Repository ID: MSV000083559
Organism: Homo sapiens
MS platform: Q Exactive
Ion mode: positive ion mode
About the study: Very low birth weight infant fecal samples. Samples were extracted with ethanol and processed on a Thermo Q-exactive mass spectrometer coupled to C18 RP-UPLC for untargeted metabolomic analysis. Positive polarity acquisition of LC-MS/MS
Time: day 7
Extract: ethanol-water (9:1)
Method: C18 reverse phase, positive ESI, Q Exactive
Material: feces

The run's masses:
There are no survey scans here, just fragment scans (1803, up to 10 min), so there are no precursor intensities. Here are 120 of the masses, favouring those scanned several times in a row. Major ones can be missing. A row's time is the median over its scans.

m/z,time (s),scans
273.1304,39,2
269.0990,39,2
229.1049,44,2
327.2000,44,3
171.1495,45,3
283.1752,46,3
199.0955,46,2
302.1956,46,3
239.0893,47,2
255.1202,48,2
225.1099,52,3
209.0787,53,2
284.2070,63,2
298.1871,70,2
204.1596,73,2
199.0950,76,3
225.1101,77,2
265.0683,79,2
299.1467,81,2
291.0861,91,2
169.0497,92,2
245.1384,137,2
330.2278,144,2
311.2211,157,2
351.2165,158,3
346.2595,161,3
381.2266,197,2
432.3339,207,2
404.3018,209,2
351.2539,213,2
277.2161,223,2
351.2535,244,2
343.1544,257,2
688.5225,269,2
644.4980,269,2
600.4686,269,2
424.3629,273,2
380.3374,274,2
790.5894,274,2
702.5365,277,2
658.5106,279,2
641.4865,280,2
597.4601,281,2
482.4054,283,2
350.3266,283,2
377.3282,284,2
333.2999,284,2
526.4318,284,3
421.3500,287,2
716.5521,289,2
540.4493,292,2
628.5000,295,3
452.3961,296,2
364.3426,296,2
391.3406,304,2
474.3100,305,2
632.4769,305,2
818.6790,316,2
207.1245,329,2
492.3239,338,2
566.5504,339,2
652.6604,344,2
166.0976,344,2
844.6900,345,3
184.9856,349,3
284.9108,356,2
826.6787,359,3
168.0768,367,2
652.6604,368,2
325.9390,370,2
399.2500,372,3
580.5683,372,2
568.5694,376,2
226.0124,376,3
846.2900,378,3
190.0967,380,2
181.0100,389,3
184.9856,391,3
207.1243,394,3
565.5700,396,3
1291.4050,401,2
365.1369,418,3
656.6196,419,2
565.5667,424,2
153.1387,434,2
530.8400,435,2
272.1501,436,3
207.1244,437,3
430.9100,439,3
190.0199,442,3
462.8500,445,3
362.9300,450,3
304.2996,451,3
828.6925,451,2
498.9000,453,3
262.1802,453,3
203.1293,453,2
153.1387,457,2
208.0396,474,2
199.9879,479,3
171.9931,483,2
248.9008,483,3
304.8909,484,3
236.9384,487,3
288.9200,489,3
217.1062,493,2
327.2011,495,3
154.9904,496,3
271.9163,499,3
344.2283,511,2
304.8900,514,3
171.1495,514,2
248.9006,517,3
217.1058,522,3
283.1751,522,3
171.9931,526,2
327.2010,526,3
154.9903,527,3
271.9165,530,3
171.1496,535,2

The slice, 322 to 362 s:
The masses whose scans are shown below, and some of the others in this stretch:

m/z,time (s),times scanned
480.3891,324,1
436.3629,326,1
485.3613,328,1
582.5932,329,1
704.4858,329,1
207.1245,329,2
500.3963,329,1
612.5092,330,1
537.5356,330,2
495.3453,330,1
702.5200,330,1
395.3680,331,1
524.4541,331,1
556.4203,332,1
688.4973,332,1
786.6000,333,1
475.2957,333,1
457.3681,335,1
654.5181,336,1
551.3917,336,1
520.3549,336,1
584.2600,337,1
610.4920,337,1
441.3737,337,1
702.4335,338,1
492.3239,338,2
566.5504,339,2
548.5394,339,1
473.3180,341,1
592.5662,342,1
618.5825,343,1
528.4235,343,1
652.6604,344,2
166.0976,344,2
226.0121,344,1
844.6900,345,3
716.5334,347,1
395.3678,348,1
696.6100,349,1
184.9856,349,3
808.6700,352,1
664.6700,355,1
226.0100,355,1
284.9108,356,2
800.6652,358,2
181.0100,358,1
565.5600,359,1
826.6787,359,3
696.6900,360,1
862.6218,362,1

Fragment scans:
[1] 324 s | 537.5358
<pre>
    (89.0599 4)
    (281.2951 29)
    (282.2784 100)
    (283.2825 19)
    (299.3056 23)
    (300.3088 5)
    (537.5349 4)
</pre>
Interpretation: Tentatively N-[2-(hexadecanoylamino)ethyl]hexadecanamide, CCCCCCCCCCCCCCCC(=O)NCCNC(=O)CCCCCCCCCCCCCCC or a related isomer (C34H68N2O2, [M+H]+). (p = 0.68). Class: Fatty Acyls.
Assigned peaks: 281.2951 C18H37N2+ | 282.2784 C18H36NO+ | 299.3056 C18H39N2O+ | 537.5349 C34H69N2O2+ (precursor)

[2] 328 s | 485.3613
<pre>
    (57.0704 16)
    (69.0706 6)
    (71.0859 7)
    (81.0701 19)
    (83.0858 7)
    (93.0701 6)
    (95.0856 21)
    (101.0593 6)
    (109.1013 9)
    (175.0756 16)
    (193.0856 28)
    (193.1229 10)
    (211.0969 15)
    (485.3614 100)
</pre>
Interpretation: Ion formula probably C31H49O4+. A better scan would help confirm this. (p = 0.54).
Assigned peaks: 57.0704 C4H9+ | 69.0706 C5H9+ | 71.0859 C5H11+ | 81.0701 C6H9+ | 83.0858 C6H11+ | 93.0701 C7H9+ | 95.0856 C7H11+ | 101.0593 C5H9O2+ | 109.1013 C8H13+ | 175.0756 C11H11O2+ | 193.0856 C11H13O3+ | 193.1229 C12H17O2+ | 211.0969 C11H15O4+ | 485.3614 C31H49O4+ (precursor)

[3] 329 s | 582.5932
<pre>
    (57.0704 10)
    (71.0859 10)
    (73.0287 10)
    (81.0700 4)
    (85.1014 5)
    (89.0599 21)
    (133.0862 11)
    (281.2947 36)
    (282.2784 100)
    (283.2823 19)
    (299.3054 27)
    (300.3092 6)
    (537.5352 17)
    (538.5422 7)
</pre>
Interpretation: Ion formula probably C36H76N3O2+. (p = 0.58).
Candidates for C36H72N2O2 [M+NH4]+, with the chance of each: N-[2-(hexadecanoylamino)ethyl]octadecanamide, CCCCCCCCCCCCCCCCCC(=O)NCCNC(=O)CCCCCCCCCCCCCCC: 16% | other: 84%
Assigned peaks: 57.0704 C4H9+ | 71.0859 C5H11+ | 73.0287 C3H5O2+ | 85.1014 C6H13+ | 281.2947 C18H37N2+ | 282.2784 C18H36NO+ | 299.3054 C18H39N2O+ | 537.5352 C34H69N2O2+

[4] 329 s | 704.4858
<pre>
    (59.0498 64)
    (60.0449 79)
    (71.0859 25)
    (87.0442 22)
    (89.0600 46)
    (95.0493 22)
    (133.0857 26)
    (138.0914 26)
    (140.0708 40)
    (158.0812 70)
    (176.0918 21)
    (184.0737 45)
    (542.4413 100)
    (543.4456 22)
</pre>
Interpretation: Candidate ion formulas, none certain: C37H71NO9P+ 0.35. Low-mass fragments fit 89.0600 C4H9O2+, 87.0442 C4H7O2+, 71.0859 C5H11+, 60.0449 C2H6NO+, 59.0498 C3H7O+. Possible markers: 89.0600 (polyethylene glycol unit).

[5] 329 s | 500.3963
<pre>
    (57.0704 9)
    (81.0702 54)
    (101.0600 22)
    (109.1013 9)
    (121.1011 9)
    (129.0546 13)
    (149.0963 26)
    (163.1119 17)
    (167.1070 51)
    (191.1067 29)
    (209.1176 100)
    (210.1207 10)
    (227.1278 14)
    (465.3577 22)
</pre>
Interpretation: C28H54NO6+; most likely C28H50O6 as [M+NH4]+. No structure assigned. A better scan would help confirm this. (p = 0.72).
Assigned peaks: 57.0704 C4H9+ | 81.0702 C6H9+ | 101.0600 C5H9O2+ | 109.1013 C8H13+ | 121.1011 C9H13+ | 129.0546 C6H9O3+ | 149.0963 C10H13O+ | 163.1119 C11H15O+ | 167.1070 C10H15O2+ | 191.1067 C12H15O2+ | 209.1176 C12H17O3+ | 227.1278 C12H19O4+ | 465.3577 C28H49O5+

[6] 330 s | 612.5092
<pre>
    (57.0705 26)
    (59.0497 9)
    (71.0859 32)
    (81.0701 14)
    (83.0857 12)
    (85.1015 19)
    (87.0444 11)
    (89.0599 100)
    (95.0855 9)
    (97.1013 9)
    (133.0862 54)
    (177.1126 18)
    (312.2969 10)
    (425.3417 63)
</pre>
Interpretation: C32H70NO9+; most likely C32H66O9 as [M+NH4]+. No structure assigned. (p = 0.84).
Candidates for C32H66O9 [M+NH4]+, with the chance of each: CCCCCCCCCCCCCCCCOCCOCCOCCOCCOCCOCCOCCOCCO: 47% | other: 53%
Assigned peaks: 57.0705 C4H9+ | 59.0497 C3H7O+ | 71.0859 C5H11+ | 81.0701 C6H9+ | 83.0857 C6H11+ | 85.1015 C6H13+ | 87.0444 C4H7O2+ | 95.0855 C7H11+ | 97.1013 C7H13+

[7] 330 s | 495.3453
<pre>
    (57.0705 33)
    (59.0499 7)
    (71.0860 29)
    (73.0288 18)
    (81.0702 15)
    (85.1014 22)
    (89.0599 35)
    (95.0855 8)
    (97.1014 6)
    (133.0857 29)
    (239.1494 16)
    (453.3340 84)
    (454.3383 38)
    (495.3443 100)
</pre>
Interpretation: C30H48NaO4+; most likely C30H48O4 as [M+Na]+. No structure assigned. A better scan would help confirm this. (p = 0.72).
Candidates for C30H48O4 [M+Na]+, with the chance of each: CC(=O)Oc1cccc(CC=C(C)CCCC(C)CCCC(C)CCCC(C)C)c1OC(C)=O: 6% | CC(=O)Oc1ccc(CC=C(C)CCCC(C)CCCC(C)CCCC(C)C)cc1OC(C)=O: 5% | CC(=O)Oc1ccc(OC(C)=O)c(CC=C(C)CCCC(C)CCCC(C)CCCC(C)C)c1: 3% | other: 86%
Assigned peaks: 57.0705 C4H9+ | 59.0499 C3H7O+ | 71.0860 C5H11+ | 73.0288 C3H5O2+ | 81.0702 C6H9+ | 85.1014 C6H13+ | 95.0855 C7H11+ | 97.1014 C7H13+ | 453.3340 C28H46NaO3+ | 495.3443 C30H48NaO4+ (precursor)

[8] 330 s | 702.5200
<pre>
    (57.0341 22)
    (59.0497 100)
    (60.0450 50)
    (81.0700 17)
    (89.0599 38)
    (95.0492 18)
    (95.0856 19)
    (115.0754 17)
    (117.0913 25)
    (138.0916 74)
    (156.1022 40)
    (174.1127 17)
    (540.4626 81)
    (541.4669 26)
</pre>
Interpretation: Candidate ion formulas, none certain: C42H73NO5P+ 0.10. Low-mass fragments fit 95.0856 C7H11+, 89.0599 C4H9O2+, 81.0700 C6H9+, 60.0450 C2H6NO+, 59.0497 C3H7O+, 57.0341 C3H5O+. Possible markers: 89.0599 (polyethylene glycol unit).

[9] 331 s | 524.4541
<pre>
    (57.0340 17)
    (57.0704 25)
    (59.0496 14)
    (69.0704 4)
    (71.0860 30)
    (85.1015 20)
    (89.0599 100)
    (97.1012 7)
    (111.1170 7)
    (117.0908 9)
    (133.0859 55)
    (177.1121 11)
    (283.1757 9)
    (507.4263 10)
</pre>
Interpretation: Tentatively CCCCCCCCCCCCCCCCOCCOCCOCCOCCOCCOCCO or a related isomer (C28H58O7, [M+NH4]+). (p = 0.64). Class: Organooxygen compounds.
Assigned peaks: 57.0340 C3H5O+ | 57.0704 C4H9+ | 59.0496 C3H7O+ | 71.0860 C5H11+ | 85.1015 C6H13+ | 97.1012 C7H13+ | 111.1170 C8H15+ | 117.0908 C6H13O2+ | 283.1757 C12H27O7+ | 507.4263 C28H59O7+

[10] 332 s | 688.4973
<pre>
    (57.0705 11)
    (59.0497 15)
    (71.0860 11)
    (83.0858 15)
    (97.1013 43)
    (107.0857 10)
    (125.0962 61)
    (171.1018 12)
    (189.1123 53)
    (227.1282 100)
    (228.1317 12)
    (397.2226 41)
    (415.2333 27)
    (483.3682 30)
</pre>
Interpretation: Ion formula probably C37H70NO10+.
Assigned peaks: 57.0705 C4H9+ | 59.0497 C3H7O+ | 71.0860 C5H11+ | 83.0858 C6H11+ | 97.1013 C7H13+ | 107.0857 C8H11+ | 125.0962 C8H13O+ | 171.1018 C9H15O3+ | 189.1123 C9H17O4+ | 227.1282 C12H19O4+ | 415.2333 C21H35O8+ | 483.3682 C28H51O6+

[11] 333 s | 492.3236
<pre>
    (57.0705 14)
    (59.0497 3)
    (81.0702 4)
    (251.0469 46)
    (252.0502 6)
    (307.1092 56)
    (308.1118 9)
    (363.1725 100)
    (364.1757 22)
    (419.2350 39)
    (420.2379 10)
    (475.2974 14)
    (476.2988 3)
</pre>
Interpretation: Tentatively bis(2,4-ditert-butylphenyl) hydrogen phosphate, CC(C)(C)c1ccc(OP(=O)(O)Oc2ccc(C(C)(C)C)cc2C(C)(C)C)c(C(C)(C)C)c1 (C28H43O4P, [M+NH4]+). (p = 0.64). Class: Organic phosphoric acids and derivatives.
Candidates for C28H43O4P [M+NH4]+, with the chance of each: bis(2,4-ditert-butylphenyl) hydrogen phosphate, CC(C)(C)c1ccc(OP(=O)(O)Oc2ccc(C(C)(C)C)cc2C(C)(C)C)c(C(C)(C)C)c1: 64% | bis(2,6-ditert-butylphenyl) hydrogen phosphate, CC(C)(C)c1cccc(C(C)(C)C)c1OP(=O)(O)Oc1c(C(C)(C)C)cccc1C(C)(C)C: 4% | bis(3,5-ditert-butylphenyl) hydrogen phosphate, CC(C)(C)c1cc(OP(=O)(O)Oc2cc(C(C)(C)C)cc(C(C)(C)C)c2)cc(C(C)(C)C)c1: 3% | other: 29%
Assigned peaks: 57.0705 C4H9+ | 81.0702 C6H9+ | 251.0469 C12H12O4P+ | 307.1092 C16H20O4P+ | 363.1725 C20H28O4P+ | 419.2350 C24H36O4P+ | 475.2974 C28H44O4P+

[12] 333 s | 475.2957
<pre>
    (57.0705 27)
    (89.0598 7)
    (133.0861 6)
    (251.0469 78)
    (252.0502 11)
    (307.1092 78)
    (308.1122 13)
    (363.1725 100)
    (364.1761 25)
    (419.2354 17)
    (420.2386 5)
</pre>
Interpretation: C28H44O4P+; most likely C28H43O4P as [M+H]+. No structure assigned. (p = 0.89). Class: Organic phosphoric acids and derivatives.
Assigned peaks: 57.0705 C4H9+ | 251.0469 C12H12O4P+ | 307.1092 C16H20O4P+ | 363.1725 C20H28O4P+ | 419.2354 C24H36O4P+

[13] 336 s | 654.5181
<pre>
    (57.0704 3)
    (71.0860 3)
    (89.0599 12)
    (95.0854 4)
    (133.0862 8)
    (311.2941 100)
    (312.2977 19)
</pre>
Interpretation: [M+NH4]+ of C34H68O10; probably CCCCCCCCCCCCCCCCCC(=O)OCCOCCOCCOCCOCCOCCOCCOCCO or a near isomer. (p = 0.73). Class: Fatty Acyls.
Assigned peaks: 95.0854 C7H11+ | 311.2941 C20H39O2+

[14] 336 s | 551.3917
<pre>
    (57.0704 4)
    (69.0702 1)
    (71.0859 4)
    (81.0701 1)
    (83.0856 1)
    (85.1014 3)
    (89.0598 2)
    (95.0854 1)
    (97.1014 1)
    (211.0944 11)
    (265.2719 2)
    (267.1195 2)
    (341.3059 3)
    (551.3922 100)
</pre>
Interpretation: Comes out with scan 9, and the two masses fit one molecule, C28H58O7, as [M+NH4]+ there and [M+2Na-H]+ here. From this scan alone: Ion formula probably C30H56NaO7+.
Assigned peaks: 57.0704 C4H9+ | 69.0702 C5H9+ | 71.0859 C5H11+ | 81.0701 C6H9+ | 83.0856 C6H11+ | 85.1014 C6H13+ | 95.0854 C7H11+ | 97.1014 C7H13+ | 211.0944 C9H16NaO4+ | 267.1195 C12H20NaO5+ | 341.3059 C21H41O3+ | 551.3922 C30H56NaO7+ (precursor)

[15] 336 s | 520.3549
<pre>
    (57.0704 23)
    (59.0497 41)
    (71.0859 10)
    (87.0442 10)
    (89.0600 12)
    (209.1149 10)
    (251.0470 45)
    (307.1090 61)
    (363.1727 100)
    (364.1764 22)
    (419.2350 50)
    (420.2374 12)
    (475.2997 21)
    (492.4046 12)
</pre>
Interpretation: Tentatively bis(2,4-ditert-butylphenyl) ethyl phosphate, CCOP(=O)(Oc1ccc(C(C)(C)C)cc1C(C)(C)C)Oc1ccc(C(C)(C)C)cc1C(C)(C)C (C30H47O4P, [M+NH4]+). (p = 0.63).
Candidates for C30H47O4P [M+NH4]+, with the chance of each: bis(2,4-ditert-butylphenyl) ethyl phosphate, CCOP(=O)(Oc1ccc(C(C)(C)C)cc1C(C)(C)C)Oc1ccc(C(C)(C)C)cc1C(C)(C)C: 63% | other: 37%
Assigned peaks: 57.0704 C4H9+ | 59.0497 C3H7O+ | 71.0859 C5H11+ | 251.0470 C12H12O4P+ | 307.1090 C16H20O4P+ | 363.1727 C20H28O4P+ | 419.2350 C24H36O4P+ | 475.2997 C28H44O4P+

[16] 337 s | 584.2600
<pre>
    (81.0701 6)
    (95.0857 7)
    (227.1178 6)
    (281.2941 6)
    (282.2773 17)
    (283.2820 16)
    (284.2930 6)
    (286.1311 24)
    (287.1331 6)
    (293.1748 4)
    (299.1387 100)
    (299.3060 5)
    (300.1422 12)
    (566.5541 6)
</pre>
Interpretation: Low-mass fragments fit 95.0857 C7H11+, 81.0701 C6H9+.

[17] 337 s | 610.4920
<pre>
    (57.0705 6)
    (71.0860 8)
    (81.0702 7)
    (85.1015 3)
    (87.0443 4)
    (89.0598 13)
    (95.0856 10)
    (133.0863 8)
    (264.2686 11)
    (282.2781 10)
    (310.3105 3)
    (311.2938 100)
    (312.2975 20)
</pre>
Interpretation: Tentatively CCCCCCCCCCCCCCCCCC(=O)OCCOCCOCCOCCOCCOCCOCCO or a related isomer (C32H64O9, [M+NH4]+). (p = 0.65).
Assigned peaks: 57.0705 C4H9+ | 71.0860 C5H11+ | 81.0702 C6H9+ | 95.0856 C7H11+ | 264.2686 C18H34N+ | 282.2781 C18H36NO+ | 311.2938 C20H39O2+

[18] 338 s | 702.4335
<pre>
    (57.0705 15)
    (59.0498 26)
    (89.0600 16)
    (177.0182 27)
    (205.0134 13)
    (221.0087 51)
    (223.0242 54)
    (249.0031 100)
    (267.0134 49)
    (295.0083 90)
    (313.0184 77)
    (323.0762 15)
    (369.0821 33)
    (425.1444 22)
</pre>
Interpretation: Candidate ion formulas, none certain: C36H65NO10P+ 0.29. Low-mass fragments fit 89.0600 C4H9O2+, 59.0498 C3H7O+, 57.0705 C4H9+. Possible markers: 89.0600 (polyethylene glycol unit).

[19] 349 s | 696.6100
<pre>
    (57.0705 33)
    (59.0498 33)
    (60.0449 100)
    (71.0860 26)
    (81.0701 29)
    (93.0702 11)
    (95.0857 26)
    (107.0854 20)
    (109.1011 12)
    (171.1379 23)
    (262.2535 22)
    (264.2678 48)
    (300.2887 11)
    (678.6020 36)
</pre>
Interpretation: Candidate ion formulas, none certain: C42H82NO6+ 0.87. The first would be C42H81NO6 as [M+H]+. Assuming C42H82NO6+: assigned ions: 678.6020 C42H80NO5+, 300.2887 C18H38NO2+, 264.2678 C18H34N+, 262.2535 C18H32N+, 171.1379 C10H19O2+, 109.1011 C8H13+, 107.0854 C8H11+, 95.0857 C7H11+, 93.0702 C7H9+, 81.0701 C6H9+, 71.0860 C5H11+, 60.0449 C2H6NO+, 59.0498 C3H7O+, 57.0705 C4H9+. Mass differences fit H2O to 678.6020.

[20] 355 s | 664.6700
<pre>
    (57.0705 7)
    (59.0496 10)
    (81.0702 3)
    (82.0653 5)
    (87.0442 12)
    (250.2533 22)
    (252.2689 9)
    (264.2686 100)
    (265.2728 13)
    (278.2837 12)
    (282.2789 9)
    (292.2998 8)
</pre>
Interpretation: Candidate ion formulas, none certain: C42H86N3O2+ 0.15. Low-mass fragments fit 87.0442 C4H7O2+, 82.0653 C5H8N+, 59.0496 C3H7O+, 57.0705 C4H9+.

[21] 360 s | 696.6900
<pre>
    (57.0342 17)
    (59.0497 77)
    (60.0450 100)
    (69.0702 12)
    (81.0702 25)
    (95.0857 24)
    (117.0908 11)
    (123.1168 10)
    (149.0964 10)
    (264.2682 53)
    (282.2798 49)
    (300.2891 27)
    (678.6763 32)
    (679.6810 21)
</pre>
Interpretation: C44H90NO4+; most likely C44H89NO4 as [M+H]+. No structure assigned. (p = 0.91). Class: Sphingolipids.
Assigned peaks: 57.0342 C3H5O+ | 59.0497 C3H7O+ | 60.0450 C2H6NO+ | 69.0702 C5H9+ | 81.0702 C6H9+ | 95.0857 C7H11+ | 117.0908 C6H13O2+ | 123.1168 C9H15+ | 149.0964 C10H13O+ | 264.2682 C18H34N+ | 282.2798 C18H36NO+ | 300.2891 C18H38NO2+ | 678.6763 C44H88NO3+

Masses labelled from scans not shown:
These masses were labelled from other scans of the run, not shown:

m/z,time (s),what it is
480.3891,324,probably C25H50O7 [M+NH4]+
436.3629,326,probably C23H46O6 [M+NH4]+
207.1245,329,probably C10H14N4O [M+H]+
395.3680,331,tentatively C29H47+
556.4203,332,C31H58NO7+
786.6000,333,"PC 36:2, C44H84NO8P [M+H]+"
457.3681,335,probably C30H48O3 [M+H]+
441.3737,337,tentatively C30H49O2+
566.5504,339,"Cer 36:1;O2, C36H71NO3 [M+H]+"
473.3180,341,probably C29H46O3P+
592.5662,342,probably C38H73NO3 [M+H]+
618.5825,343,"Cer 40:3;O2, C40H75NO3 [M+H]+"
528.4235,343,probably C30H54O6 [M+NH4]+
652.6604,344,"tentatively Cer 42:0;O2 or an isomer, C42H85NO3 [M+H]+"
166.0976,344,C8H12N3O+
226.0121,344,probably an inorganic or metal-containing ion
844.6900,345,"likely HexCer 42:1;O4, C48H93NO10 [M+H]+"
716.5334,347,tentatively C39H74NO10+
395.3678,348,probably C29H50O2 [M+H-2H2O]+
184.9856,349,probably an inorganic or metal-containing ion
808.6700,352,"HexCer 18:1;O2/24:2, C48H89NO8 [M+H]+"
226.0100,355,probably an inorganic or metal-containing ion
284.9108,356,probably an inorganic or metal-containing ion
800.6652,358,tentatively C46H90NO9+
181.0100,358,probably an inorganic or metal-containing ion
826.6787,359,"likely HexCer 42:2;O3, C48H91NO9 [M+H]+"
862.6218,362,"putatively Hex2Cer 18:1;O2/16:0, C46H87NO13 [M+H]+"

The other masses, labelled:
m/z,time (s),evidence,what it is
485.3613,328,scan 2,tentatively C31H49O4+
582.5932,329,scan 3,tentatively C36H76N3O2+
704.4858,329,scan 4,unknown
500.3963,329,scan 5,probably C28H50O6 [M+NH4]+
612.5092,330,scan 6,probably C32H66O9 [M+NH4]+
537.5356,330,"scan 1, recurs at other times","tentatively N-[2-(hexadecanoylamino)ethyl]hexadecanamide or an isomer, C34H68N2O2 [M+H]+, usually a lab contaminant (perhaps background, or a peak's tail)"
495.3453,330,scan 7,probably C30H48O4 [M+Na]+
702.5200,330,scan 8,unknown
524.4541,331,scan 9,"tentatively CCCCCCCCCCCCCCCCOCCOCCOCCOCCOCCOCCO or an isomer, C28H58O7 [M+NH4]+, usually a lab contaminant"
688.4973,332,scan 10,tentatively C37H70NO10+
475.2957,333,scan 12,probably C28H43O4P [M+H]+
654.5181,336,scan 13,"likely CCCCCCCCCCCCCCCCCC(=O)OCCOCCOCCOCCOCCOCCOCCOCCO or an isomer, C34H68O10 [M+NH4]+, usually a lab contaminant"
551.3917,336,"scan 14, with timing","tentatively C30H56NaO7+, though it may just be [M+2Na-H]+ of the molecule that gives 524.4541 (tentatively CCCCCCCCCCCCCCCCOCCOCCOCCOCCOCCOCCO or an isomer), usually a lab contaminant"
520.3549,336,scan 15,"tentatively bis(2,4-ditert-butylphenyl) ethyl phosphate, C30H47O4P [M+NH4]+, usually a lab contaminant"
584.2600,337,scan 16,unknown
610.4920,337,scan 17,"tentatively CCCCCCCCCCCCCCCCCC(=O)OCCOCCOCCOCCOCCOCCOCCO or an isomer, C32H64O9 [M+NH4]+, usually a lab contaminant"
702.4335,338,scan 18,unknown
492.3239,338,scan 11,"tentatively bis(2,4-ditert-butylphenyl) hydrogen phosphate, C28H43O4P [M+NH4]+, usually a lab contaminant"
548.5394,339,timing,probably [M+H-H2O]+ of the molecule that gives 566.5504 (Cer 36:1;O2)
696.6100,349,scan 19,unknown
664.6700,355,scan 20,unknown
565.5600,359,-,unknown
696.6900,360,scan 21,probably C44H89NO4 [M+H]+

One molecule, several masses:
- At 339 s, 2 masses probably come from one molecule, Cer 36:1;O2 (C36H71NO3): 566.5504 [M+H]+ and 548.5394 [M+H-H2O]+.